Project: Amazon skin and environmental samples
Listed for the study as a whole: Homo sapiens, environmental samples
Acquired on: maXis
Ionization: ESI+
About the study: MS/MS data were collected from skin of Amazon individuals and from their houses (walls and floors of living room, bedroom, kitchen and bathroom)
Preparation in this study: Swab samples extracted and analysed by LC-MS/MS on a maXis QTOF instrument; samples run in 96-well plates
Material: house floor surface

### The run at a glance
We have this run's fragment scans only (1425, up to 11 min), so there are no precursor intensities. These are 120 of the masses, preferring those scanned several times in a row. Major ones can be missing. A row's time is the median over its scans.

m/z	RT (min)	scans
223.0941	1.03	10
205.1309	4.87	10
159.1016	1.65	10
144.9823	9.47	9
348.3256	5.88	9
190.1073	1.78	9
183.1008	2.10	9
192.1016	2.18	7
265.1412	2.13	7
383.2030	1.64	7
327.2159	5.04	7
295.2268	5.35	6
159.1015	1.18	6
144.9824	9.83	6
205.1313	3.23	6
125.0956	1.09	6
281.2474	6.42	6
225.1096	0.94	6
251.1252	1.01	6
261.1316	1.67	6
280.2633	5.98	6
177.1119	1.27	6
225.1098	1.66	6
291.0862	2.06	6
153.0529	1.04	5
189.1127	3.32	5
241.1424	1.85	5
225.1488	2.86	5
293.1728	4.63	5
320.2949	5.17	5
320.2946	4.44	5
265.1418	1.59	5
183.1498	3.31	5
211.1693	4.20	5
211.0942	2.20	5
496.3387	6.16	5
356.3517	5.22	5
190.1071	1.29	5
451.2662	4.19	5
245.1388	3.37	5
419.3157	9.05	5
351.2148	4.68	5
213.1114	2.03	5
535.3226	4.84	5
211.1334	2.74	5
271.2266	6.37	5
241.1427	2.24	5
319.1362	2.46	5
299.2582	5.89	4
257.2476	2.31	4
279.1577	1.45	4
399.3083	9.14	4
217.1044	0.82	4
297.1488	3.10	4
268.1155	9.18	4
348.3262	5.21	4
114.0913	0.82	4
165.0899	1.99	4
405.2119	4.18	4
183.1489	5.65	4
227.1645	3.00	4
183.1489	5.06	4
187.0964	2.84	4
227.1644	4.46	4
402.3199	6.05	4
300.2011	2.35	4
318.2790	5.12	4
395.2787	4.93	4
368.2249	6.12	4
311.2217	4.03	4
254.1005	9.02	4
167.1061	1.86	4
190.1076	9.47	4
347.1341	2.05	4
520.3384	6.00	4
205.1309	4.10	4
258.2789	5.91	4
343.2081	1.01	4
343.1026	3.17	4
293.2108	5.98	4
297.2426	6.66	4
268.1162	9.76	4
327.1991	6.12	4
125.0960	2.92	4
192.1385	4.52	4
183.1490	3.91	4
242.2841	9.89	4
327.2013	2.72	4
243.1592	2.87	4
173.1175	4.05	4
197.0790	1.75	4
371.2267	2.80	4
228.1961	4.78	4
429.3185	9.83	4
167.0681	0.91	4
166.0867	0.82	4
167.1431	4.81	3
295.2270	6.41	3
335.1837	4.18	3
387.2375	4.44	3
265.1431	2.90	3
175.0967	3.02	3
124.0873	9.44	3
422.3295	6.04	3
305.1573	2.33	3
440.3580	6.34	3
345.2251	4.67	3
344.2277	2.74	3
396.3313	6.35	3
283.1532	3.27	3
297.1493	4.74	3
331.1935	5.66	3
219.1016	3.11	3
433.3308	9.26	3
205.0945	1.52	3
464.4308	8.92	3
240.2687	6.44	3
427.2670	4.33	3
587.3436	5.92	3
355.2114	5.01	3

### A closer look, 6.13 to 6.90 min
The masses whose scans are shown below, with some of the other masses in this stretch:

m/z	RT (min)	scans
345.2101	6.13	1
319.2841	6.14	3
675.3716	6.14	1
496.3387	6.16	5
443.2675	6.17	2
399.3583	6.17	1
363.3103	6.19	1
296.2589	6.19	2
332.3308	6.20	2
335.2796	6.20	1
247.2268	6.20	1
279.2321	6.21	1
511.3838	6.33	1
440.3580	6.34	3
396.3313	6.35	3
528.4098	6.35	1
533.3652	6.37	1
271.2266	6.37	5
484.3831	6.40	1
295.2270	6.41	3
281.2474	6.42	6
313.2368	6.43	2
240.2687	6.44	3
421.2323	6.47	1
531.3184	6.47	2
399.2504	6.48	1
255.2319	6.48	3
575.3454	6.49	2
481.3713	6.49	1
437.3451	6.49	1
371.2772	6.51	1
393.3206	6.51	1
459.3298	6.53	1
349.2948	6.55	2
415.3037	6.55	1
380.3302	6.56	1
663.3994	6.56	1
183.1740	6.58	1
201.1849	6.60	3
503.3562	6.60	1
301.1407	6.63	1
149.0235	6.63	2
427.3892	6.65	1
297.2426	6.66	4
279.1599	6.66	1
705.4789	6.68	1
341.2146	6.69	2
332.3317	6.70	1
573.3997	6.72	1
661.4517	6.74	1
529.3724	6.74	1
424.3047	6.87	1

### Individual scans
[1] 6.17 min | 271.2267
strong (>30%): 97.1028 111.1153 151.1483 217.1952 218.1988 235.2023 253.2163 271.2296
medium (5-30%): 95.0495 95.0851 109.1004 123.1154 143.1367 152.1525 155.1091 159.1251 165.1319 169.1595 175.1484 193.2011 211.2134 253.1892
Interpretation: Losses from the precursor: H2O to 253.2163, 3 H2O to 217.1952. Low-mass fragments fit 169.1595 C11H21O+, 151.1483 C11H19+, 95.0851 C7H11+. No confident formula. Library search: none.

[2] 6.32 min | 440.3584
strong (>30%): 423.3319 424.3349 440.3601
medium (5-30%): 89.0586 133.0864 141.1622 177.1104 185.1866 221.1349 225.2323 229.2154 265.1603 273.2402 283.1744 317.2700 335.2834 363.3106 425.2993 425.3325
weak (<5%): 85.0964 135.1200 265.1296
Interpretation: Losses from the precursor: NH3 to 423.3319. Low-mass fragments fit 133.0864 C6H13O3+, 89.0586 C4H9O2+. Often a marker: 133.0864 (polyethylene glycol unit), 89.0586 (polyethylene glycol unit); isomers are possible. No confident formula. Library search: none.

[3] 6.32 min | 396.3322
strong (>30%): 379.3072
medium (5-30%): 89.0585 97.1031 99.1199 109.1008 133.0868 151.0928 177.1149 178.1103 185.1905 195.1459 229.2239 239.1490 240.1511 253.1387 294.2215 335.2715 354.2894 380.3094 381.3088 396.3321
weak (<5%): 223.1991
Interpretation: C20H46NO6+; most likely C20H42O6 as [M+NH4]+. No structure assigned. Likely class: Organooxygen compounds. This scan alone may not settle the call.
Candidates for C20H42O6 [M+NH4]+, with the chance of each:
  2-[2-[2-[2-(2-decoxyethoxy)ethoxy]ethoxy]ethoxy]ethanol, CCCCCCCCCCOCCOCCOCCOCCOCCO, p=0.31
  CC(C)CCCCCCCOCCOCCOCCOCCOCCO, p=0.10
  CCCCCCC(C)CCOCCOCCOCCOCCOCCO, p=0.05
  CCCCC(C)CCCCOCCOCCOCCOCCOCCO, p=0.05
  CCCCCCCC(C)COCCOCCOCCOCCOCCO, p=0.04
  other, p=0.45

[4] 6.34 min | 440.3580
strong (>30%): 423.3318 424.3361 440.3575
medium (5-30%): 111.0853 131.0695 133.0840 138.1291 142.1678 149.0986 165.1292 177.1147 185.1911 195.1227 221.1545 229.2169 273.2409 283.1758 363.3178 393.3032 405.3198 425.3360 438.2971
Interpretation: Losses from the precursor: NH3 to 423.3318. [M+NH4]+ of C22H46O7; a weak lead is CCCCCCCCCCOCCOCCOCCOCCOCCOCCO or something close to it. Likely class: Organooxygen compounds. This scan alone may not settle the call.

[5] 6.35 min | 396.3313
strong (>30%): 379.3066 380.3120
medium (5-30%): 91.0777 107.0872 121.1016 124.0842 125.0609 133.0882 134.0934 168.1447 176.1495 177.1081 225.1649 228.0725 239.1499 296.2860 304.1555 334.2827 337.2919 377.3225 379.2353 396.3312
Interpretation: Ion formula probably C20H46NO6+. This scan alone may not settle the call.

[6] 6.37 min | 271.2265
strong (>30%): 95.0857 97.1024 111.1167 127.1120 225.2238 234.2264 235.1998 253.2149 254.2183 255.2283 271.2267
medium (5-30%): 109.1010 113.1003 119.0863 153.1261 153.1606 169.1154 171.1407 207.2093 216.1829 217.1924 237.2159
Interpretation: Losses from the precursor: H2O to 253.2149, CH2O2 + H2O to 207.2093. Composition C16H31O3+; not identified further.

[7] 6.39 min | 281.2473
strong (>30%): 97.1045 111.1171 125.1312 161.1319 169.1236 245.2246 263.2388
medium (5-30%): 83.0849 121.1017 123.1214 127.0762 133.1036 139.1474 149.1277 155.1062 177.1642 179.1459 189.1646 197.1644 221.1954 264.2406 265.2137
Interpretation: Losses from the precursor: 2 H2O to 245.2246. Composition C18H33O2+; not identified further. This scan alone may not settle the call.

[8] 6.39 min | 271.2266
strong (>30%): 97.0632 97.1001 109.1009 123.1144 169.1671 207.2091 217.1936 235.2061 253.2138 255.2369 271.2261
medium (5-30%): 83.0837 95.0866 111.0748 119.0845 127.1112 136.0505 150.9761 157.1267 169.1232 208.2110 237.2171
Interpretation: Losses from the precursor: 2 H2O to 235.2061, 3 H2O to 217.1936, CH2O2 + H2O to 207.2091. Composition C16H31O3+; not identified further. This scan alone may not settle the call.

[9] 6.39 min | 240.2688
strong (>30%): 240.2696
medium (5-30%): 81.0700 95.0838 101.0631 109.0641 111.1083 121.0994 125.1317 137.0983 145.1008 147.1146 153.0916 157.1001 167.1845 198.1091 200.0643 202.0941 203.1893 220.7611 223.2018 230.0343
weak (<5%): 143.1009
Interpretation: Low-mass fragments fit 125.1317 C9H17+. No confident formula. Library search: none.

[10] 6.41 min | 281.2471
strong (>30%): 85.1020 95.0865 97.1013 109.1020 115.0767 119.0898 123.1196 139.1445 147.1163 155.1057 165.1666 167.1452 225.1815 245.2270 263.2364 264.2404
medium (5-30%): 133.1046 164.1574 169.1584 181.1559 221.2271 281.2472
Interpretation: Losses from the precursor: H2O to 263.2364. Peaks explained: 263.2364 C18H31O+, 97.1013 C7H13+. Composition C18H33O2+; not identified further. Some main peaks are unassigned, so the spectrum may be mixed.

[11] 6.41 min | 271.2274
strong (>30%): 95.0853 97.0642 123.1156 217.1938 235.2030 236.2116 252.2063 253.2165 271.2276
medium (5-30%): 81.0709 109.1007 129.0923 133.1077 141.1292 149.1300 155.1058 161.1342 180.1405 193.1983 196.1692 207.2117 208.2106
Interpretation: Losses from the precursor: H2O to 253.2165, CH2O2 + H2O to 207.2117. Composition C16H31O3+; not identified further. This scan alone may not settle the call.

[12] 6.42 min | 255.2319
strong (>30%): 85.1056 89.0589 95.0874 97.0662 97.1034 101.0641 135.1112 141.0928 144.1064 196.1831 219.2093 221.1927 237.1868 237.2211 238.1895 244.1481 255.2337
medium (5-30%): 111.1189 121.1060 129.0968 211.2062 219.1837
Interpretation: Losses from the precursor: H2O to 237.2211, 2 H2O to 219.2093. Composition C16H31O2+; not identified further. Some main peaks are unassigned, so the spectrum may be mixed.

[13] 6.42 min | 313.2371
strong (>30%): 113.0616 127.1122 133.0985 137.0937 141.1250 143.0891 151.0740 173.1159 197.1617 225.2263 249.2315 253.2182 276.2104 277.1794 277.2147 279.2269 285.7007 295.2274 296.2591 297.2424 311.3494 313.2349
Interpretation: Losses from the precursor: H2O to 295.2274, 2 H2O to 277.2147. Low-mass fragments fit 127.1122 C8H15O+. No confident formula. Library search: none.

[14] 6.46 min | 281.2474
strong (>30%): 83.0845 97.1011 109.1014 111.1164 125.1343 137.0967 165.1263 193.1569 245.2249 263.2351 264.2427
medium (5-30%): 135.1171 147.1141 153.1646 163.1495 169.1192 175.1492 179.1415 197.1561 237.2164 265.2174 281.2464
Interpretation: Losses from the precursor: 2 H2O to 245.2249. Composition C18H33O2+; not identified further. This scan alone may not settle the call.

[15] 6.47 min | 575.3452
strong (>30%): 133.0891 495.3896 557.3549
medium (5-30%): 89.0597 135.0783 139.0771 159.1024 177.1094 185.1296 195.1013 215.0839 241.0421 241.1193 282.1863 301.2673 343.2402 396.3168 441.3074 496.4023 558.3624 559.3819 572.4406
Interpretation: Losses from the precursor: SO3 to 495.3896. Ion formula probably C26H55O11S+. This scan alone may not settle the call. Some main peaks are unassigned, so the spectrum may be mixed.

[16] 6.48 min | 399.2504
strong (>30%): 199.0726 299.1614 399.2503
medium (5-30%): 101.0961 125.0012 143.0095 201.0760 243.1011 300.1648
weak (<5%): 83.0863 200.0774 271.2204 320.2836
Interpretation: Peaks explained: 299.1614 C12H28O6P+, 199.0726 C6H16O5P+, 143.0095 C2H8O5P+, 101.0961 C6H13O+, 83.0863 C6H11+. [M+H]+ of C18H39O7P. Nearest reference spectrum Tri(butoxyethyl)phosphate, CCCCOCCOP(=O)(OCCOCCCC)OCCOCCCC; the fit is partial, so an isomer is as likely. Belongs to Organic phosphoric acids and derivatives.

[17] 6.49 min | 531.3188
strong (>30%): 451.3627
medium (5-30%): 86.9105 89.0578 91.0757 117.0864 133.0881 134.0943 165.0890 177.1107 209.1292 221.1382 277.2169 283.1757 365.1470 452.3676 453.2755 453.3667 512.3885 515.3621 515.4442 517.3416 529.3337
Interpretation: Losses from the precursor: SO3 to 451.3627. Low-mass fragments fit 91.0757 C4H11O2+. No confident formula. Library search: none.

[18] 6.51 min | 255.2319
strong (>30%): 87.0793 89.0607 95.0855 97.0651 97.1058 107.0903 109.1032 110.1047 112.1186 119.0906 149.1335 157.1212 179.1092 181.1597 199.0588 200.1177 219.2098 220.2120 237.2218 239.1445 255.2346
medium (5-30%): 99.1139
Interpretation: Losses from the precursor: H2O to 237.2218, 2 H2O to 219.2098. Composition C16H31O2+; not identified further. Some main peaks are unassigned, so the spectrum may be mixed.

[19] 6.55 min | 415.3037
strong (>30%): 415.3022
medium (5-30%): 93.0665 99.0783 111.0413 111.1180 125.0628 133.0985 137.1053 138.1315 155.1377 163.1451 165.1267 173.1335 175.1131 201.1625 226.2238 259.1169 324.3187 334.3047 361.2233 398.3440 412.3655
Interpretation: Composition C21H44NaO6+; not identified further. This ion alone may not settle the call.

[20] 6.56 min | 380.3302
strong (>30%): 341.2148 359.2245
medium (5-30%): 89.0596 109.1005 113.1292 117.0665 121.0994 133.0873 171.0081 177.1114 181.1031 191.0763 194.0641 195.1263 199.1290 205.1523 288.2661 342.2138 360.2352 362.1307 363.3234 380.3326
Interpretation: Low-mass fragments fit 109.1005 C8H13+, 89.0596 C4H9O2+. Often a marker: 89.0596 (polyethylene glycol unit); isomers are possible. No confident formula. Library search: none.

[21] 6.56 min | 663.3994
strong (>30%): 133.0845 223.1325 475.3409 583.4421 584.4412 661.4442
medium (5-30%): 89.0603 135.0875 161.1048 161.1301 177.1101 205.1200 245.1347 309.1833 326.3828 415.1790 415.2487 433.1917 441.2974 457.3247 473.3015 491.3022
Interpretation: Losses from the precursor: SO3 to 583.4421. Low-mass fragments fit 89.0603 C4H9O2+. Often a marker: 89.0603 (polyethylene glycol unit); isomers are possible. No confident formula. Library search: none.

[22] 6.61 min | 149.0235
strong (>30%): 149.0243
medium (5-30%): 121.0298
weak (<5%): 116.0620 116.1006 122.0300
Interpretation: Composition C8H5O3+; not identified further. This scan alone may not settle the call.

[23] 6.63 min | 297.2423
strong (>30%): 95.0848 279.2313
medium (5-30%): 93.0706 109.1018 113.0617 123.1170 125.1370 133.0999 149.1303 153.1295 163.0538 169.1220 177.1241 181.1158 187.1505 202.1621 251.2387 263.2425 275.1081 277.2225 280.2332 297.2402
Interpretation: Composition C18H33O3+; not identified further.

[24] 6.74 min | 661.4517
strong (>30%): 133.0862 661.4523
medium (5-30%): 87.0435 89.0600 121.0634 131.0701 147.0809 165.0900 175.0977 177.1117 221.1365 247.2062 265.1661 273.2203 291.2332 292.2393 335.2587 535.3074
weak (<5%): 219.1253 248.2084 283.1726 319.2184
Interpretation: [M+H]+ of C35H64O11; a weak lead is CCCCCCCCCc1ccc(OCCOCCOCCOCCOCCOCCOCCOCCOCCOCCO)cc1 or something close to it.
Candidates for C35H64O11 [M+H]+, with the chance of each:
  CCCCCCCCCc1ccc(OCCOCCOCCOCCOCCOCCOCCOCCOCCOCCO)cc1, p=0.24
  CCCCCCCCCc1ccccc1OCCOCCOCCOCCOCCOCCOCCOCCOCCOCCO, p=0.06
  CCCCCCC(C)(C)c1ccc(OCCOCCOCCOCCOCCOCCOCCOCCOCCOCCO)cc1, p=0.04
  other, p=0.66

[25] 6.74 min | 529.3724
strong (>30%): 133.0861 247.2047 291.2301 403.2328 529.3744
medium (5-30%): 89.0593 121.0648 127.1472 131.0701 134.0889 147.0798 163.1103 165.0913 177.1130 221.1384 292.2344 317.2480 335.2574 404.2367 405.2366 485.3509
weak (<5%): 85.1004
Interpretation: C29H53O8+; most likely C29H52O8 as [M+H]+. No structure assigned.
Candidates for C29H52O8 [M+H]+, with the chance of each:
  CCCCCCC(C)(C)c1ccc(OCCOCCOCCOCCOCCOCCOCCO)cc1, p=0.09
  CCCCCCCCCc1ccc(OCCOCCOCCOCCOCCOCCOCCO)cc1, p=0.08
  other, p=0.83

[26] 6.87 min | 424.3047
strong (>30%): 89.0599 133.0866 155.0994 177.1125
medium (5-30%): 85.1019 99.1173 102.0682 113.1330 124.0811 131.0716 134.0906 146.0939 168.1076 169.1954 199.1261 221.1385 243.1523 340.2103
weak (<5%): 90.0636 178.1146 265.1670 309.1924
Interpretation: Low-mass fragments fit 169.1954 C12H25+, 133.0866 C6H13O3+, 99.1173 C7H15+, 89.0599 C4H9O2+, 85.1019 C6H13+. Often a marker: 133.0866 (polyethylene glycol unit), 89.0599 (polyethylene glycol unit); isomers are possible. Ranked ion formulas (unconfirmed): C24H42NO5+, score 0.24. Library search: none.

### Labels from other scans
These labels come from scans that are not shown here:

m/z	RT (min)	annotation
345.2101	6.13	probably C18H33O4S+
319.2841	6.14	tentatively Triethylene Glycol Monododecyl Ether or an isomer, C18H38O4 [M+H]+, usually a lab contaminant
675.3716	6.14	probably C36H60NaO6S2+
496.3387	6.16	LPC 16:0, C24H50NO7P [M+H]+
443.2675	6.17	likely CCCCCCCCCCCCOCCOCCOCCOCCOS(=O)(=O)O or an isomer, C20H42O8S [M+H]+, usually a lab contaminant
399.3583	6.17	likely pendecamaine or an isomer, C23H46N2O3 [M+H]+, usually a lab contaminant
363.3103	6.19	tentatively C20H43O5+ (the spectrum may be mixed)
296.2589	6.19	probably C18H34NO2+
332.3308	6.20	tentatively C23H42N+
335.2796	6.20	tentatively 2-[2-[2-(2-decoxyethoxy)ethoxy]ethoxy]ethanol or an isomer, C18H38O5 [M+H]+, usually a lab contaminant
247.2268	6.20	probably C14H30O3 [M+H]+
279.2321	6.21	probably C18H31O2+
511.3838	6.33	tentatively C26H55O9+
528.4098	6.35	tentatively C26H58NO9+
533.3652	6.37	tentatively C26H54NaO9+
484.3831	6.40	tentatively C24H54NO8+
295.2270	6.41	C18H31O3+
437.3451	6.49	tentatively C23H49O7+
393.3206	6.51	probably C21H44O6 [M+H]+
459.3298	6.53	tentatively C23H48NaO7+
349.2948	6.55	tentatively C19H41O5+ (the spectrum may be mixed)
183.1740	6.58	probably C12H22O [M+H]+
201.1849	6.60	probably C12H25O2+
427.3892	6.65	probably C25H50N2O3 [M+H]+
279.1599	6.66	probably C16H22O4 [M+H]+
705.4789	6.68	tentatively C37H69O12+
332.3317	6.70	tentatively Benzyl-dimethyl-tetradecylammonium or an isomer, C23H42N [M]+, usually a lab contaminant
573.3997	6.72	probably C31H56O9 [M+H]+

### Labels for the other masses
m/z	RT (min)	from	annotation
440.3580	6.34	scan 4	tentatively CCCCCCCCCCOCCOCCOCCOCCOCCOCCO or an isomer, C22H46O7 [M+NH4]+, usually a lab contaminant
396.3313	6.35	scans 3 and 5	probably C20H42O6 [M+NH4]+
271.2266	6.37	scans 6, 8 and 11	probably C16H31O3+
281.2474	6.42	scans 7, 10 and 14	probably C18H33O2+
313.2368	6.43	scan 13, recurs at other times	no label (perhaps background, or a peak's tail)
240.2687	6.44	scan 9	no label
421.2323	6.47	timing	probably [M+Na]+ of the molecule that gives 399.2504 (tentatively Tri(butoxyethyl)phosphate or an isomer), usually a lab contaminant
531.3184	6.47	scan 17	no label
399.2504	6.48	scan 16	tentatively Tri(butoxyethyl)phosphate or an isomer, C18H39O7P [M+H]+, usually a lab contaminant
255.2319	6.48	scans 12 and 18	probably C16H31O2+ (the spectrum may be mixed)
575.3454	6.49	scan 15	tentatively C26H55O11S+ (the spectrum may be mixed)
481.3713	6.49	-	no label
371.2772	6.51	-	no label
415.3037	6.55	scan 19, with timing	probably [M+Na]+ of the molecule that gives 393.3206 (C21H44O6)
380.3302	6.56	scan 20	no label
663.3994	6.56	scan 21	no label
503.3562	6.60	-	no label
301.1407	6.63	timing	probably [M+Na]+ of the molecule that gives 279.1599 (C16H22O4)
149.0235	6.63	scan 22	probably C8H5O3+
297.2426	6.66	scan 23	C18H33O3+
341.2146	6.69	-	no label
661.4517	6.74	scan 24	tentatively CCCCCCCCCc1ccc(OCCOCCOCCOCCOCCOCCOCCOCCOCCOCCO)cc1 or an isomer, C35H64O11 [M+H]+, usually a lab contaminant
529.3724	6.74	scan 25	probably C29H52O8 [M+H]+
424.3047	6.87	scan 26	no label

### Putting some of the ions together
- At 6.48 min, 2 masses probably come from one molecule, tentatively Tri(butoxyethyl)phosphate or an isomer (C18H39O7P), usually a lab contaminant: 399.2504 [M+H]+ and 421.2323 [M+Na]+.
- At 6.51 min, 2 masses probably come from one molecule, C21H44O6: 393.3206 [M+H]+ and 415.3037 [M+Na]+.
- At 6.66 min, 2 masses probably come from one molecule, C16H22O4: 279.1599 [M+H]+ and 301.1407 [M+Na]+.